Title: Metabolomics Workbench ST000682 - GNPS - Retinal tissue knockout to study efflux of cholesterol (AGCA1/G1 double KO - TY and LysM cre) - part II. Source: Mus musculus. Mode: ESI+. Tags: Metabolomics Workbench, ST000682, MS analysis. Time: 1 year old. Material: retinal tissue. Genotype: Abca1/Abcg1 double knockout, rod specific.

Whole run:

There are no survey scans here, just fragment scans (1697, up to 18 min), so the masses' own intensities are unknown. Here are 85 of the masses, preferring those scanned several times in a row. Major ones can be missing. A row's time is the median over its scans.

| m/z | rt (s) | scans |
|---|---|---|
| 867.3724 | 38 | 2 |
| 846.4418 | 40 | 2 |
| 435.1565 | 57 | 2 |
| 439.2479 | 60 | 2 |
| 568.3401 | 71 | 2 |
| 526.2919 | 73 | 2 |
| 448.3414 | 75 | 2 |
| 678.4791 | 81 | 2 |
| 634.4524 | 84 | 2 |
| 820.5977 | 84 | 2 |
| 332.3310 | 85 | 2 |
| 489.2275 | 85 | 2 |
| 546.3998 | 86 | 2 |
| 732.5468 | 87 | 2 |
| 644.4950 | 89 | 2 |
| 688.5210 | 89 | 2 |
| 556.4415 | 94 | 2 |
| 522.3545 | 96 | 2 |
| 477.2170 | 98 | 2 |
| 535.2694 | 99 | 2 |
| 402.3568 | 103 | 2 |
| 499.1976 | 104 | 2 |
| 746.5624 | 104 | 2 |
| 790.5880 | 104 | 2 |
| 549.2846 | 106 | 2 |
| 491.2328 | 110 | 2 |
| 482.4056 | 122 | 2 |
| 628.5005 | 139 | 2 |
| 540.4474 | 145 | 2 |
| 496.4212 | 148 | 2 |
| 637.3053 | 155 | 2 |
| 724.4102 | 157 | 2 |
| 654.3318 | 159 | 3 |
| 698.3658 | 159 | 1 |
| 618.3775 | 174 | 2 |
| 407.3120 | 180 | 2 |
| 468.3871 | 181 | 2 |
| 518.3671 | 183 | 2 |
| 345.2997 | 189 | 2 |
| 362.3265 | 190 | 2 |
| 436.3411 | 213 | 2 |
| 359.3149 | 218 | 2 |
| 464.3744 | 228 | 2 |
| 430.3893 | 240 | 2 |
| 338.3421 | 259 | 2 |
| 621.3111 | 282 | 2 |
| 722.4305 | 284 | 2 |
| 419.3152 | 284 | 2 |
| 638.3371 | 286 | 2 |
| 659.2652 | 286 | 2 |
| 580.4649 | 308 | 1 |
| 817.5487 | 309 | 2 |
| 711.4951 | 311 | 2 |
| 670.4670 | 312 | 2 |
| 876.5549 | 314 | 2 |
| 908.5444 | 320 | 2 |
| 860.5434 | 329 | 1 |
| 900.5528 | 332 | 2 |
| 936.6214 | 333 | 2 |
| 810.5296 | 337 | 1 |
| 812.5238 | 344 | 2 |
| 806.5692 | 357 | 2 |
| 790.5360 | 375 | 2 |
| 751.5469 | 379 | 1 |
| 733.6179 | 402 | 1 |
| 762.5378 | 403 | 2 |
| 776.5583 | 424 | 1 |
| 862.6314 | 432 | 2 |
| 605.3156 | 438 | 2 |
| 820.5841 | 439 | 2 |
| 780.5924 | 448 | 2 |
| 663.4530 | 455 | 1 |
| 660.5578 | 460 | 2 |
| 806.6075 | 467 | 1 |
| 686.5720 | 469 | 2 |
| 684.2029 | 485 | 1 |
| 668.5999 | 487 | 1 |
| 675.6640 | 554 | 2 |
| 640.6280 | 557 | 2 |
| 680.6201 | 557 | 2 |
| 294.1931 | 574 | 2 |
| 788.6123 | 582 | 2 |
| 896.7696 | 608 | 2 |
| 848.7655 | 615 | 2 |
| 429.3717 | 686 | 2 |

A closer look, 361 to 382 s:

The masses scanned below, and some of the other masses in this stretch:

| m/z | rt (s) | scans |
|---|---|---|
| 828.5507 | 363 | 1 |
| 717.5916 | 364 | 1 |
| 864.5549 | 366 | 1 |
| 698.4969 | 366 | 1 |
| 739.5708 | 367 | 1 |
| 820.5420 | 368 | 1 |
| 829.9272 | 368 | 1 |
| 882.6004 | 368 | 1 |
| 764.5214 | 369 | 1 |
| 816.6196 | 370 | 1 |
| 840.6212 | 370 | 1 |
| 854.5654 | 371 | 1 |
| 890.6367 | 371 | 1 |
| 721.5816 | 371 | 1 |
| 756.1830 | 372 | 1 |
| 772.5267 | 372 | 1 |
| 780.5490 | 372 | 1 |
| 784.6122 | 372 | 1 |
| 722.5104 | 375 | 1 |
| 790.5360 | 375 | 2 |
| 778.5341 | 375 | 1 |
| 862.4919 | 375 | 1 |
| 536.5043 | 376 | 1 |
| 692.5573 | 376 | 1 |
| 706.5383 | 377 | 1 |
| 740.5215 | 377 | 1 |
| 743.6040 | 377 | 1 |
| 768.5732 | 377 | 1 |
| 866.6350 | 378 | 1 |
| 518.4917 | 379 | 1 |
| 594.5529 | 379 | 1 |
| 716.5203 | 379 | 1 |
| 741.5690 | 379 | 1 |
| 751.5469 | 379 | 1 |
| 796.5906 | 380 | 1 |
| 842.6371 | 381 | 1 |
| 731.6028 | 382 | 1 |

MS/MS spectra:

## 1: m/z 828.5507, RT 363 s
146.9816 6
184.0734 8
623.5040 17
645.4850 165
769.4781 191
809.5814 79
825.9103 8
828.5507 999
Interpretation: Ion C46H80NNaO8P+, likely [M+Na]+ of C46H80NO8P; structure open. (p = 0.90).
Peaks:
- m/z 828.5507 C46H80NNaO8P+ precursor
- m/z 769.4781 C43H71NaO8P+

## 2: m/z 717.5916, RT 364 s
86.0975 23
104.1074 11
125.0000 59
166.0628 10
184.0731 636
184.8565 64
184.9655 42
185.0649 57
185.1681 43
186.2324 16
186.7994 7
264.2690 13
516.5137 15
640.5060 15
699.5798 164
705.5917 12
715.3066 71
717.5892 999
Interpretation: [M+H]+ of SM 35:1;O2, C40H81N2O6P (rule-based lipid annotation).
Peaks:
- m/z 717.5892 C40H82N2O6P+ precursor
- m/z 699.5798 C40H80N2O5P+
- m/z 184.0731 C5H15NO4P+
- m/z 125.0000 C2H6O4P+

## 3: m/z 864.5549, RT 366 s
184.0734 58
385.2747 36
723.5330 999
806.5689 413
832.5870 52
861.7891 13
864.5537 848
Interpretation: Best ion formula, uncertain: C51H79NO8P+. (p = 0.82).
Peaks:
- m/z 864.5537 C51H79NO8P+ precursor
- m/z 723.5330 C49H71O4+
- m/z 184.0734 C5H15NO4P+

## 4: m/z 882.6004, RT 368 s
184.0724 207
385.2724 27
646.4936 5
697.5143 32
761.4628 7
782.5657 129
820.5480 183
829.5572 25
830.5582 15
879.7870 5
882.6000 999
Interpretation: Level 3: PC 44:10 | C52H84NO8P | [M+H]+.
Peaks:
- m/z 882.6000 C52H85NO8P+ precursor
- m/z 829.5572 C52H78O6P+
- m/z 184.0724 C5H15NO4P+

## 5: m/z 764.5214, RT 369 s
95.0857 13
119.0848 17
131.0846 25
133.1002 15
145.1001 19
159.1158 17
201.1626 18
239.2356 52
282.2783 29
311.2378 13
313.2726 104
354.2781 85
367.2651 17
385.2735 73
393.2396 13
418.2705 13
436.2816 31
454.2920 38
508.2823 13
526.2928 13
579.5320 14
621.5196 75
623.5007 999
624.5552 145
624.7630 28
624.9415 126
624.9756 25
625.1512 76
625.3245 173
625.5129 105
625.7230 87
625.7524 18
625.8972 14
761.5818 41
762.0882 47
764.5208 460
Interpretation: Level 3: PE 38:6 | C43H74NO8P | [M+H]+.
Peaks:
- m/z 764.5208 C43H75NO8P+ precursor
- m/z 621.5196 C42H69O3+
- m/z 385.2735 C25H37O3+
- m/z 313.2726 C19H37O3+
- m/z 239.2356 C16H31O+

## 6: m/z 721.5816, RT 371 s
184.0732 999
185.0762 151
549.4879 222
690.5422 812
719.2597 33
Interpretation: Precursor loses CH5N to 690.5422. Ranked ion formulas (unconfirmed): C39H82N2O7P+ 0.11. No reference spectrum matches.

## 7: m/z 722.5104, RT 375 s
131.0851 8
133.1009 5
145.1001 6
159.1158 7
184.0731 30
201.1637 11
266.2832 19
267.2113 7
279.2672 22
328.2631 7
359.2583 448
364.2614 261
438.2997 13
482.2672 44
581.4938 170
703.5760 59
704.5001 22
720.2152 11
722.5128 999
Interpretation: Composition C41H73NO7P+; not identified further. (p = 1.00).
Peaks:
- m/z 722.5128 C41H73NO7P+ precursor
- m/z 704.5001 C41H71NO6P+
- m/z 581.4938 C39H65O3+
- m/z 482.2672 C25H41NO6P+
- m/z 359.2583 C23H35O3+
- m/z 279.2672 C19H35O+
- m/z 266.2832 C18H36N+
- m/z 184.0731 C5H15NO4P+

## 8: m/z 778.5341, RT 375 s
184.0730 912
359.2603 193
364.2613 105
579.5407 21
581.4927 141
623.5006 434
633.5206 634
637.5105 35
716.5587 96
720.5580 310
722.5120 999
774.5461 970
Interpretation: Level 3: PC 36:6 | C44H76NO8P | [M+H]+.
Peaks:
- m/z 722.5120 C41H73NO7P+
- m/z 184.0730 C5H15NO4P+

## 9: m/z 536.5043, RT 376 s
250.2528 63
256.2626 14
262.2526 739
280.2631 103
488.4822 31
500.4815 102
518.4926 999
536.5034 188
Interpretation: Ion C34H66NO3+, likely [M+H]+ of C34H65NO3; structure open. (p = 1.00).
Peaks:
- m/z 536.5034 C34H66NO3+ precursor
- m/z 518.4926 C34H64NO2+
- m/z 500.4815 C34H62NO+
- m/z 280.2631 C18H34NO+
- m/z 262.2526 C18H32N+
- m/z 250.2528 C17H32N+

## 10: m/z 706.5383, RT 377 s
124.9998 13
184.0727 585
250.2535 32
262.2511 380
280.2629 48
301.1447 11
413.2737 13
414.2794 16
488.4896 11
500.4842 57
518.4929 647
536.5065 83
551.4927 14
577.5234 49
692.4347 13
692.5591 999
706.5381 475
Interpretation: Level 3: PC 30:0 | C38H76NO8P | [M+H]+.
Peaks:
- m/z 706.5381 C38H77NO8P+ precursor
- m/z 518.4929 C34H64NO2+
- m/z 280.2629 C18H34NO+
- m/z 262.2511 C18H32N+
- m/z 184.0727 C5H15NO4P+

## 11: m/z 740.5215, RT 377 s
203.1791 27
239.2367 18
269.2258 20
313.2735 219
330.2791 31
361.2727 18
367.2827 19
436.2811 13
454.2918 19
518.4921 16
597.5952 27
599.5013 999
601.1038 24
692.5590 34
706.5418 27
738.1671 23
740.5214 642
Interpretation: phosphatidylethanolamine; PE 36:4; C41H74NO8P; [M+H]+. Only the total of carbons and double bonds is known.
Peaks:
- m/z 740.5214 C41H75NO8P+ precursor
- m/z 599.5013 C39H67O4+
- m/z 313.2735 C19H37O3+

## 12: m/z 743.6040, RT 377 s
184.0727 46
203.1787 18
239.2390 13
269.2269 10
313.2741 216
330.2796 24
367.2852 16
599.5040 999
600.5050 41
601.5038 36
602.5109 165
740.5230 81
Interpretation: Ranked ion formulas (unconfirmed): C42H84N2O6P+ 0.21. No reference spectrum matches.

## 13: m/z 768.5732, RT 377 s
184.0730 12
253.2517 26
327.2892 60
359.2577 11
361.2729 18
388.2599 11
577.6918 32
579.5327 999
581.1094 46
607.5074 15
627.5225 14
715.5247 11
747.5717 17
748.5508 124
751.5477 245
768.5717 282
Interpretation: Fragments are those of a phosphatidylglycerol (or its isomer BMP). Mass fits PG 34:0, C40H79O10P, as [M+NH4]+.
Peaks:
- m/z 768.5717 C40H83NO10P+ precursor
- m/z 751.5477 C40H80O10P+
- m/z 579.5327 C37H71O4+
- m/z 327.2892 C20H39O3+

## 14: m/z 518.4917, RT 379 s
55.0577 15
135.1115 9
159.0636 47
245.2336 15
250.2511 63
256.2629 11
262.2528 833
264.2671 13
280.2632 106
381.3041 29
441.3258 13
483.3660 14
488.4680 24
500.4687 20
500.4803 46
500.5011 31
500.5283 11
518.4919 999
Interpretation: Appears at about the same time as scan 9, and together they fit one molecule, C34H65NO3, as [M+H]+ there and [M+H-H2O]+ here. That would make the ion C34H64NO2+.
Peaks:
- m/z 518.4919 C34H64NO2+ precursor
- m/z 500.4803 C34H62NO+
- m/z 280.2632 C18H34NO+
- m/z 262.2528 C18H32N+
- m/z 250.2511 C17H32N+

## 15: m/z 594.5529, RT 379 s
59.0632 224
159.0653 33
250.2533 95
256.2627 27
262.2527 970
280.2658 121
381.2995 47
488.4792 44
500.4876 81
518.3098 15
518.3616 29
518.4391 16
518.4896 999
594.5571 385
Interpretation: Ranked ion formulas (unconfirmed): C36H72N3O3+ 0.09. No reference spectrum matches.

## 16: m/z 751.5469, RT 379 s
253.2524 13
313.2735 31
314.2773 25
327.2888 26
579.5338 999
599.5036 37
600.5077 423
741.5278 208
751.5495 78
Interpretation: Comes out with scan 13, and together they fit one molecule, C40H79O10P, as [M+NH4]+ there and [M+H]+ here. That would make the ion C40H80O10P+.
Peaks:
- m/z 751.5495 C40H80O10P+ precursor
- m/z 600.5077 C39H68O4+•
- m/z 579.5338 C37H71O4+

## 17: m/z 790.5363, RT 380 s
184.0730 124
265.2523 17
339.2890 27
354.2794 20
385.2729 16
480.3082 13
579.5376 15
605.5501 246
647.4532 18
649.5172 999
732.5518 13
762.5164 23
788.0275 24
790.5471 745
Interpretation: Best ion formula, uncertain: C45H77NO8P+.

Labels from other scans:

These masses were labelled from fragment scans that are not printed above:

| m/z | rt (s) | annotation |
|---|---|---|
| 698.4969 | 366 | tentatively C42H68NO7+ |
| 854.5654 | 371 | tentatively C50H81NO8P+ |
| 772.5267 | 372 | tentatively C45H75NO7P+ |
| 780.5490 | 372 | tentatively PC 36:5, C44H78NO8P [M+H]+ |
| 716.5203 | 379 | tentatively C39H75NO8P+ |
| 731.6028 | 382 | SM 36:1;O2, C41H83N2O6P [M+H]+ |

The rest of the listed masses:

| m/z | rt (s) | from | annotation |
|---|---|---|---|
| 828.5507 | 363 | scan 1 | probably C46H80NO8P [M+Na]+ |
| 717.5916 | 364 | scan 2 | SM 35:1;O2, C40H81N2O6P [M+H]+ |
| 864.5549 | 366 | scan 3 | tentatively C51H79NO8P+ |
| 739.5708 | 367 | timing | probably [M+Na]+ of the molecule that gives 717.5916 (SM 35:1;O2) |
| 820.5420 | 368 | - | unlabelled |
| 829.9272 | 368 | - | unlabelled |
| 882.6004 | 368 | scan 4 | PC 44:10, C52H84NO8P [M+H]+ |
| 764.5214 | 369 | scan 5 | PE 38:6, C43H74NO8P [M+H]+ |
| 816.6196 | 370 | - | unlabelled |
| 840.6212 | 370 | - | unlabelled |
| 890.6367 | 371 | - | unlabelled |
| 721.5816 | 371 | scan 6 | unlabelled |
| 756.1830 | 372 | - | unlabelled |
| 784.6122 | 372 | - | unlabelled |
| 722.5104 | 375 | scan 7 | C41H73NO7P+ |
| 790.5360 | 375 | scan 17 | tentatively C45H77NO8P+ |
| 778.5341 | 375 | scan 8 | PC 36:6, C44H76NO8P [M+H]+ |
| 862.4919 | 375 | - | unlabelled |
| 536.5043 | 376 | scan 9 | probably C34H65NO3 [M+H]+ |
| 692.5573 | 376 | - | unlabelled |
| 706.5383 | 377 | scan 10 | PC 30:0, C38H76NO8P [M+H]+ |
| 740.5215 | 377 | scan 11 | PE 36:4, C41H74NO8P [M+H]+ |
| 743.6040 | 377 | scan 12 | unlabelled |
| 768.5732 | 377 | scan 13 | PG 34:0 or its isomer BMP, C40H79O10P [M+NH4]+ |
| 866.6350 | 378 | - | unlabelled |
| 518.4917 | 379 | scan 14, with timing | probably [M+H-H2O]+ of the molecule that gives 536.5043 (C34H65NO3) |
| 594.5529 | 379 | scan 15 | unlabelled |
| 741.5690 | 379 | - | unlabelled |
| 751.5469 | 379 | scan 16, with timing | probably [M+H]+ of the molecule that gives 768.5732 (PG 34:0 or its isomer BMP) |
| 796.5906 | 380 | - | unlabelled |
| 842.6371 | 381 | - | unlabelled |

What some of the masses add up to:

- At 364 s, 2 masses probably come from one molecule, SM 35:1;O2 (C40H81N2O6P): 717.5916 [M+H]+ and 739.5708 [M+Na]+.
- At 376 s, 2 masses probably come from one molecule, C34H65NO3: 536.5043 [M+H]+ and 518.4917 [M+H-H2O]+.
- At 377 s, 2 masses probably come from one molecule, PG 34:0 or its isomer BMP (C40H79O10P): 768.5732 [M+NH4]+ and 751.5469 [M+H]+.